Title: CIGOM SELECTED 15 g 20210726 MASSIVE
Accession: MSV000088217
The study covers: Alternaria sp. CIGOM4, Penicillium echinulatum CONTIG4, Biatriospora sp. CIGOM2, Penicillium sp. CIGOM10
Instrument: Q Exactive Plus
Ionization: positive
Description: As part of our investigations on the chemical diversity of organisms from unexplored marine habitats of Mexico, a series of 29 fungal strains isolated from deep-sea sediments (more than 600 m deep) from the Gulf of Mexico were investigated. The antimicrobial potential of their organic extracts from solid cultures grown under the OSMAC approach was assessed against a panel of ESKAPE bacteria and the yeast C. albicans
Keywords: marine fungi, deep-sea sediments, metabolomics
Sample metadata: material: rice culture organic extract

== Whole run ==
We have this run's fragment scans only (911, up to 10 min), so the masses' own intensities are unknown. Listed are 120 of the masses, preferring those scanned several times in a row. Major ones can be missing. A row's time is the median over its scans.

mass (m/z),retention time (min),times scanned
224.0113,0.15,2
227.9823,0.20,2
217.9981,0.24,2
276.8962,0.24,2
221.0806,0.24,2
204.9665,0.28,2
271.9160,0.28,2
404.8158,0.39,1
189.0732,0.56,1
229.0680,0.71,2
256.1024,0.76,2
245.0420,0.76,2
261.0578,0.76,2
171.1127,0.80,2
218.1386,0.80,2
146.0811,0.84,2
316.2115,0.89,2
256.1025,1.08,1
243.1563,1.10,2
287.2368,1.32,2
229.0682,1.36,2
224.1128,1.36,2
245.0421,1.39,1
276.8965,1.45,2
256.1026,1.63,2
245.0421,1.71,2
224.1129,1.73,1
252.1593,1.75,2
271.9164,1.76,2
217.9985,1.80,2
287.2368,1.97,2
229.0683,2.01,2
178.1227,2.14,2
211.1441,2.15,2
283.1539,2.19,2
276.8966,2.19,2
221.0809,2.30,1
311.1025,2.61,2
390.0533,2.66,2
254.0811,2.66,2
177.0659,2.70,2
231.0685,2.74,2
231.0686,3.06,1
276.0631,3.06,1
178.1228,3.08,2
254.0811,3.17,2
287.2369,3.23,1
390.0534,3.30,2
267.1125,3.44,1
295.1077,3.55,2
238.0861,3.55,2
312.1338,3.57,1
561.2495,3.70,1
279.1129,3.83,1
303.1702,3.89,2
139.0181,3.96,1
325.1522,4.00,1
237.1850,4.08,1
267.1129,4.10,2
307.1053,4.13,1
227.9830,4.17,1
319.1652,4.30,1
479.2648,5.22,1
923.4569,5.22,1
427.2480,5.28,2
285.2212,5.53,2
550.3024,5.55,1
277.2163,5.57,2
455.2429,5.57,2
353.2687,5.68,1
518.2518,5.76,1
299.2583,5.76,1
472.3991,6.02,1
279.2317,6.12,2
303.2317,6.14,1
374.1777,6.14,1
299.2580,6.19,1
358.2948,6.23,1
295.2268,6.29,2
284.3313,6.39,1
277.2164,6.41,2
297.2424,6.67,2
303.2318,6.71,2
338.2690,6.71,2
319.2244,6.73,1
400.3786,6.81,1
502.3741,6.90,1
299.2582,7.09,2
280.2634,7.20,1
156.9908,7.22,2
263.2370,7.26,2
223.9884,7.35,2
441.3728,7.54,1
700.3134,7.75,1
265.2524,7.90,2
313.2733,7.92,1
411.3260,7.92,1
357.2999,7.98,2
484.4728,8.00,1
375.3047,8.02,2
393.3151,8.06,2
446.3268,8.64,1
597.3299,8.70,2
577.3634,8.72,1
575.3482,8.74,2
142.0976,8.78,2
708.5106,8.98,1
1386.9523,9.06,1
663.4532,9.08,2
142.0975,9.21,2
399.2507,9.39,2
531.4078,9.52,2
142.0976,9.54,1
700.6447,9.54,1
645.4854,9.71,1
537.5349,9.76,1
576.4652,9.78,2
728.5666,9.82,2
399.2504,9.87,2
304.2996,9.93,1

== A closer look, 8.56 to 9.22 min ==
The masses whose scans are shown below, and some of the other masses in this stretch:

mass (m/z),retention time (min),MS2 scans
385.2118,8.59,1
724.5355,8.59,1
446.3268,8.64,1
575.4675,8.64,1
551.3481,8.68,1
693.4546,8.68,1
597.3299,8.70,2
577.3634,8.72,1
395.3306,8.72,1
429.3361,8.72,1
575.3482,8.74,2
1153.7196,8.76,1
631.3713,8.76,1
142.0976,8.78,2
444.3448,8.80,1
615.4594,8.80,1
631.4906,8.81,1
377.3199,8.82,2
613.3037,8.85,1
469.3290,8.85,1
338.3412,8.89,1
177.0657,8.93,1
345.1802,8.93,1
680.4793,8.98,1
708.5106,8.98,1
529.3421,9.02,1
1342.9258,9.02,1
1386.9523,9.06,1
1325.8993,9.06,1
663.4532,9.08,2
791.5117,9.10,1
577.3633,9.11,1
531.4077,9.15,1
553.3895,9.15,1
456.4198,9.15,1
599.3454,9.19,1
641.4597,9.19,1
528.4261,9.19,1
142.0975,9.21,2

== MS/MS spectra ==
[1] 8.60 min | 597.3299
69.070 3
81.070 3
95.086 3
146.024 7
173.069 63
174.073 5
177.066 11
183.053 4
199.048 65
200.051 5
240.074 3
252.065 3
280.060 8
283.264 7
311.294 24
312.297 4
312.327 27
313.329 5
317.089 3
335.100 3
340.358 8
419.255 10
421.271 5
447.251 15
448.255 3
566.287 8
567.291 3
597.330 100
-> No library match. No confident formula. Losses from the precursor: CH5N to 566.287. Fragments with one fitting formula: 81.070 C6H9+.

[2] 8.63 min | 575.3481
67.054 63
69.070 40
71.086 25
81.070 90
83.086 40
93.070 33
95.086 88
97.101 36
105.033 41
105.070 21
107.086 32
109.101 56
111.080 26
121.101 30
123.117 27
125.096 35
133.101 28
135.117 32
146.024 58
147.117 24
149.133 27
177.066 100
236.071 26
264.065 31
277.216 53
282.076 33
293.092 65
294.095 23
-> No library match. Candidate ion formulas, none certain: C35H47N2O5+ 0.53. If C35H47N2O5+: assigned ions: 293.092 C17H13N2O3+, 282.076 C16H12NO4+, 277.216 C18H29O2+, 264.065 C16H10NO3+, 236.071 C15H10NO2+, 177.066 C9H9N2O2+, 149.133 C11H17+, 147.117 C11H15+, 135.117 C10H15+, 133.101 C10H13+, 125.096 C8H13O+, 123.117 C9H15+, 121.101 C9H13+, 111.080 C7H11O+, 109.101 C8H13+, 107.086 C8H11+, 105.070 C8H9+, 105.033 C7H5O+, 97.101 C7H13+, 95.086 C7H11+, 93.070 C7H9+, 83.086 C6H11+, 81.070 C6H9+, 71.086 C5H11+, 69.070 C5H9+, 67.054 C5H7+.

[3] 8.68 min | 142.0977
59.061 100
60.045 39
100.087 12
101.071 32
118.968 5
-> The ion is C6H12N3O+. Class: Carboxylic acids and derivatives.
Assigned peaks:
  59.061 C2H7N2+ loss of C4H5NO
  60.045 C2H6NO+ loss of C4H6N2
  100.087 C4H10N3+ loss of C2H2O
  101.071 C4H9N2O+ loss of C2H3N

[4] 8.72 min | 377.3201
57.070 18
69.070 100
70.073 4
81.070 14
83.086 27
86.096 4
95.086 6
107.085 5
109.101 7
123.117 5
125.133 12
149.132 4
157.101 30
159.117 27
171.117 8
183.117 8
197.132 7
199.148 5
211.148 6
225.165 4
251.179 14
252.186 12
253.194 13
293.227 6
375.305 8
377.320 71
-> The ion is C28H41+.
Assigned peaks:
  57.070 C4H9+
  69.070 C5H9+
  81.070 C6H9+
  83.086 C6H11+
  95.086 C7H11+
  107.085 C8H11+
  109.101 C8H13+
  123.117 C9H15+
  125.133 C9H17+
  149.132 C11H17+
  157.101 C12H13+
  159.117 C12H15+
  171.117 C13H15+
  183.117 C14H15+ loss of C14H26
  197.132 C15H17+ loss of C13H24
  199.148 C15H19+ loss of C13H22
  211.148 C16H19+ loss of C12H22
  225.165 C17H21+ loss of C11H20
  251.179 C19H23+ loss of C9H18
  253.194 C19H25+ loss of C9H16
  293.227 C22H29+ loss of C6H12
  377.320 C28H41+ precursor

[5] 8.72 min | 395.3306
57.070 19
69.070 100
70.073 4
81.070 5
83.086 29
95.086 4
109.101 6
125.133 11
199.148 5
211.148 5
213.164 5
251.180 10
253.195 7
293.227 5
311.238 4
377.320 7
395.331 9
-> The ion is C28H43O+. Class: Steroids and steroid derivatives.
Assigned peaks:
  57.070 C4H9+
  69.070 C5H9+
  81.070 C6H9+
  83.086 C6H11+
  95.086 C7H11+
  109.101 C8H13+
  125.133 C9H17+
  199.148 C15H19+ loss of C13H24O
  211.148 C16H19+ loss of C12H24O
  213.164 C16H21+ loss of C12H22O
  251.180 C19H23+ loss of C9H20O
  253.195 C19H25+ loss of C9H18O
  293.227 C22H29+ loss of C6H14O
  377.320 C28H41+ loss of H2O
  395.331 C28H43O+ precursor

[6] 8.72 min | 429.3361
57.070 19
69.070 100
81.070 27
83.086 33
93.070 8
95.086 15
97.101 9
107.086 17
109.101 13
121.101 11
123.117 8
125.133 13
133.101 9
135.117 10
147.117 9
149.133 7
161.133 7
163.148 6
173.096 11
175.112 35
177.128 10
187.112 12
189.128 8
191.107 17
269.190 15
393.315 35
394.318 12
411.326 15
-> Formula C28H44O3, ion [M+H]+. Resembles Ergosterol peroxide (CC(C)C(C)C=CC(C)C1CCC2C1(C)CCC1C23C=CC2(CC(O)CCC12C)OO3) but not peak for peak; possibly an isomer. Compound class: Steroids and steroid derivatives.
Assigned peaks:
  57.070 C4H9+
  69.070 C5H9+
  81.070 C6H9+
  83.086 C6H11+
  93.070 C7H9+
  95.086 C7H11+
  97.101 C7H13+
  107.086 C8H11+
  109.101 C8H13+
  121.101 C9H13+
  123.117 C9H15+
  133.101 C10H13+
  135.117 C10H15+
  147.117 C11H15+
  149.133 C11H17+
  161.133 C12H17+
  163.148 C12H19+
  173.096 C12H13O+
  175.112 C12H15O+
  187.112 C13H15O+
  189.128 C13H17O+
  191.107 C12H15O2+
  269.190 C19H25O+ loss of C9H20O2
  393.315 C28H41O+ loss of 2 H2O
  411.326 C28H43O2+ loss of H2O

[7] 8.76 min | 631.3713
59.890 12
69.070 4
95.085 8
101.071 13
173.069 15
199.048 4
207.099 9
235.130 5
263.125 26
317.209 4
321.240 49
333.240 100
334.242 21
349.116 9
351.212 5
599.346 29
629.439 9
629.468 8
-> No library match. No confident formula. Losses from the precursor: CH4O to 599.346. Fragments with one fitting formula: 101.071 C4H9N2O+, 95.085 C7H11+.

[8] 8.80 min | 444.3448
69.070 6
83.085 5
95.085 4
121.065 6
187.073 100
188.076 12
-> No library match. No confident formula. Fragments with one fitting formula: 121.065 C8H9O+, 69.070 C5H9+.

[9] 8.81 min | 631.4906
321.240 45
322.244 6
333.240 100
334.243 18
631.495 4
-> Ion C37H68NaO6+, likely [M+Na]+ of C37H68O6; structure open. Class: Fatty Acyls.
Chance of each structure for C37H68O6 [M+Na]+:
  CCCCCCC(O)CC=CCCCCCCCC(=O)OCOC(=O)CCCCCCCC=CCC(O)CCCCCC 0.35
  CCCCCC=CCC(O)CCCCCCCCC(=O)OCOC(=O)CCCCCCCCC(O)CC=CCCCCC 0.06
  not listed 0.59
Assigned peaks:
  321.240 C18H34NaO3+
  333.240 C19H34NaO3+
  631.495 C37H68NaO6+ precursor

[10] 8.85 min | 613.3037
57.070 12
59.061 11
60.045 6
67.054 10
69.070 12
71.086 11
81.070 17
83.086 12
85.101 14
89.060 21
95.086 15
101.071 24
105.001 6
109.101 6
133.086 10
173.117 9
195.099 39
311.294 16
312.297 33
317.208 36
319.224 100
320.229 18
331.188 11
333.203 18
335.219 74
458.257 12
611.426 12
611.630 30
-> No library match. Candidate ion formulas, none certain: C23H45N6O13+ 0.21. Fragments with one fitting formula: 173.117 C9H17O3+, 133.086 C6H13O3+, 109.101 C8H13+, 101.071 C4H9N2O+, 95.086 C7H11+, 89.060 C4H9O2+, 85.101 C6H13+, 83.086 C6H11+, 81.070 C6H9+, 71.086 C5H11+, 69.070 C5H9+, 67.054 C5H7+, 60.045 C2H6NO+, 59.061 C2H7N2+, 57.070 C4H9+. Often a marker: 89.060 (polyethylene glycol unit); isomers are possible.

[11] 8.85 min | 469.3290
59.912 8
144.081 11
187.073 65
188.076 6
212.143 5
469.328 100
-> Best ion formula, uncertain: C28H46NaO4+.
Assigned peaks:
  187.073 C10H12NaO2+
  469.328 C28H46NaO4+ precursor

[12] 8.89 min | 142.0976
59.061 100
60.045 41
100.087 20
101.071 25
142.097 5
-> Ion C6H12N3O+, likely [M+H]+ of C6H11N3O; structure open. Class: Carboxylic acids and derivatives.
Assigned peaks:
  59.061 C2H7N2+ loss of C4H5NO
  60.045 C2H6NO+ loss of C4H6N2
  100.087 C4H10N3+ loss of C2H2O
  101.071 C4H9N2O+ loss of C2H3N
  142.097 C6H12N3O+ precursor

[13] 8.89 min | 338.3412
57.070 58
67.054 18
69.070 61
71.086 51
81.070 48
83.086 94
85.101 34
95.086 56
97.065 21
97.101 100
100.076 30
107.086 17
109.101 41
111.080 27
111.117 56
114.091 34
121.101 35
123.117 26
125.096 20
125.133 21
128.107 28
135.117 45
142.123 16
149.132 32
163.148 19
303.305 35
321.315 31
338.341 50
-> FA 22:1 amide, C22H43NO, [M+H]+ (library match). Belongs to fatty acid amide.
Assigned peaks:
  57.070 C4H9+
  67.054 C5H7+
  69.070 C5H9+
  71.086 C5H11+
  81.070 C6H9+
  83.086 C6H11+
  85.101 C6H13+
  95.086 C7H11+
  97.065 C6H9O+
  97.101 C7H13+
  100.076 C5H10NO+
  107.086 C8H11+
  109.101 C8H13+
  111.080 C7H11O+
  111.117 C8H15+
  114.091 C6H12NO+
  121.101 C9H13+
  123.117 C9H15+
  125.096 C8H13O+
  125.133 C9H17+
  128.107 C7H14NO+
  135.117 C10H15+
  142.123 C8H16NO+ loss of C14H28
  149.132 C11H17+
  163.148 C12H19+
  303.305 C22H39+ loss of H2O + NH3
  321.315 C22H41O+ loss of NH3
  338.341 C22H44NO+ precursor

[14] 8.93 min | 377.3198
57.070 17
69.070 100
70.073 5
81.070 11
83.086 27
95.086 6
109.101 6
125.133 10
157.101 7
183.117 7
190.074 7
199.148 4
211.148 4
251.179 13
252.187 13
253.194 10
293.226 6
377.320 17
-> The ion is C28H41+. Class: Steroids and steroid derivatives.
Assigned peaks:
  57.070 C4H9+
  69.070 C5H9+
  81.070 C6H9+
  83.086 C6H11+
  95.086 C7H11+
  109.101 C8H13+
  125.133 C9H17+
  157.101 C12H13+
  183.117 C14H15+ loss of C14H26
  199.148 C15H19+ loss of C13H22
  211.148 C16H19+ loss of C12H22
  251.179 C19H23+ loss of C9H18
  252.187 C19H24+•
  253.194 C19H25+ loss of C9H16
  293.226 C22H29+ loss of C6H12
  377.320 C28H41+ precursor

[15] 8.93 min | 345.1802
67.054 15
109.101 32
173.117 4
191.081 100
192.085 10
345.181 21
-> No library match. Candidate ion formulas, none certain: C19H25N2O4+ 0.57. If right, neutral C19H24N2O4, [M+H]+. If C19H25N2O4+: peaks explained: 191.081 C10H11N2O2+, 173.117 C9H17O3+, 109.101 C8H13+, 67.054 C5H7+.

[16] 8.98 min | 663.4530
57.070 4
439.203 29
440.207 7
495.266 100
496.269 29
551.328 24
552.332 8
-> [M+H]+ of C42H63O4P, probably Tris(2,4-di-tert-butylphenyl)phosphate, CC(C)(C)c1ccc(OP(=O)(Oc2ccc(C(C)(C)C)cc2C(C)(C)C)Oc2ccc(C(C)(C)C)cc2C(C)(C)C)c(C(C)(C)C)c1. Class: Organic phosphoric acids and derivatives.
Chance of each structure for C42H63O4P [M+H]+:
  Tris(2,4-di-tert-butylphenyl)phosphate, CC(C)(C)c1ccc(OP(=O)(Oc2ccc(C(C)(C)C)cc2C(C)(C)C)Oc2ccc(C(C)(C)C)cc2C(C)(C)C)c(C(C)(C)C)c1 0.83
  not listed 0.17
Assigned peaks:
  57.070 C4H9+ from *C(C)(C)C
  439.203 C26H32O4P+
  495.266 C30H40O4P+ loss of C12H24
  551.328 C34H48O4P+ loss of C8H16

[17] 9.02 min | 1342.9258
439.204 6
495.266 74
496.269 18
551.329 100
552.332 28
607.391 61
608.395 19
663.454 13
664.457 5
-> Elutes with scan 16, and together they fit one molecule, C42H63O4P, as [M+H]+ there and [2M+NH4]+ here. The ion is then C84H130NO8P2+.

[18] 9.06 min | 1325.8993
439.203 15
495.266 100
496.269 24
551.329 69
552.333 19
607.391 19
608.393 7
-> Appears at about the same time as scan 16, and the two masses fit one molecule, C42H63O4P, as [M+H]+ there and [2M+H]+ here. The ion is then C84H127O8P2+.

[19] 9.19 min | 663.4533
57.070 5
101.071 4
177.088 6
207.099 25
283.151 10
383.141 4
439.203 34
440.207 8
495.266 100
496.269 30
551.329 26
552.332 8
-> [M+H]+ of C42H63O4P, probably Tris(2,4-di-tert-butylphenyl)phosphate, CC(C)(C)c1ccc(OP(=O)(Oc2ccc(C(C)(C)C)cc2C(C)(C)C)Oc2ccc(C(C)(C)C)cc2C(C)(C)C)c(C(C)(C)C)c1. Class: Organic phosphoric acids and derivatives.
Chance of each structure for C42H63O4P [M+H]+:
  Tris(2,4-di-tert-butylphenyl)phosphate, CC(C)(C)c1ccc(OP(=O)(Oc2ccc(C(C)(C)C)cc2C(C)(C)C)Oc2ccc(C(C)(C)C)cc2C(C)(C)C)c(C(C)(C)C)c1 0.81
  not listed 0.19
Assigned peaks:
  57.070 C4H9+ from *C(C)(C)C
  383.141 C22H24O4P+
  439.203 C26H32O4P+
  495.266 C30H40O4P+ loss of C12H24
  551.329 C34H48O4P+ loss of C8H16

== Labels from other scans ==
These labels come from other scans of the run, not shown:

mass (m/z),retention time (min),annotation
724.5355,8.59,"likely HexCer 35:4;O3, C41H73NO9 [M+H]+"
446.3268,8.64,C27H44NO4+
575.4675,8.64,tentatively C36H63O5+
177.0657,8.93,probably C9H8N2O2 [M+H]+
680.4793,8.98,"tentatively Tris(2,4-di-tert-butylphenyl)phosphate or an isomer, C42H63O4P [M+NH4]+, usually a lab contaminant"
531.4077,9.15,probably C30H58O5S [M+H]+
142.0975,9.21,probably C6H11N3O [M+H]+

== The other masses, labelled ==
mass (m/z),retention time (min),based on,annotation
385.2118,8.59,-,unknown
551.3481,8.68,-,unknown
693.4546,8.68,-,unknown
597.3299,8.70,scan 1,unknown
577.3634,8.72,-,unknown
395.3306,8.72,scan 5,C28H43O+
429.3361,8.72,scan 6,"tentatively Ergosterol peroxide or an isomer, C28H44O3 [M+H]+"
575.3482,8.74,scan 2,unknown
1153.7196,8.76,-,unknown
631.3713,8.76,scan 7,unknown
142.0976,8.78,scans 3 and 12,probably C6H11N3O [M+H]+
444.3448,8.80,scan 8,unknown
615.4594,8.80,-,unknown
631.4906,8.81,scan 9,probably C37H68O6 [M+Na]+
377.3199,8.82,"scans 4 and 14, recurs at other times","C28H41+ (perhaps background, or a peak's tail)"
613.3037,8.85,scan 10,unknown
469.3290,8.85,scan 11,tentatively C28H46NaO4+
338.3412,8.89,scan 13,"putatively FA 22:1 amide, C22H43NO [M+H]+, usually a lab contaminant"
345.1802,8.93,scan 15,unknown
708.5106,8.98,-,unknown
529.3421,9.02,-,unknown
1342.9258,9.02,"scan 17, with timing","probably [2M+NH4]+ of the molecule that gives 663.4532 (likely Tris(2,4-di-tert-butylphenyl)phosphate), usually a lab contaminant"
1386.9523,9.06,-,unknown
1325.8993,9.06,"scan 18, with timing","probably [2M+H]+ of the molecule that gives 663.4532 (likely Tris(2,4-di-tert-butylphenyl)phosphate), usually a lab contaminant"
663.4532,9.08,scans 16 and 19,"likely Tris(2,4-di-tert-butylphenyl)phosphate, C42H63O4P [M+H]+, usually a lab contaminant"
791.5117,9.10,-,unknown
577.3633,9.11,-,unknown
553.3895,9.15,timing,probably [M+Na]+ of the molecule that gives 531.4077 (C30H58O5S)
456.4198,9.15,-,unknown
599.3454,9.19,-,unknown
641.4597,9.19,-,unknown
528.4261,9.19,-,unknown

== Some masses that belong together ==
- At 9.08 min, 3 masses probably come from one molecule, likely Tris(2,4-di-tert-butylphenyl)phosphate (C42H63O4P), usually a lab contaminant: 663.4532 [M+H]+, 1325.8993 [2M+H]+ and 1342.9258 [2M+NH4]+.
- At 9.15 min, 2 masses probably come from one molecule, C30H58O5S: 531.4077 [M+H]+ and 553.3895 [M+Na]+.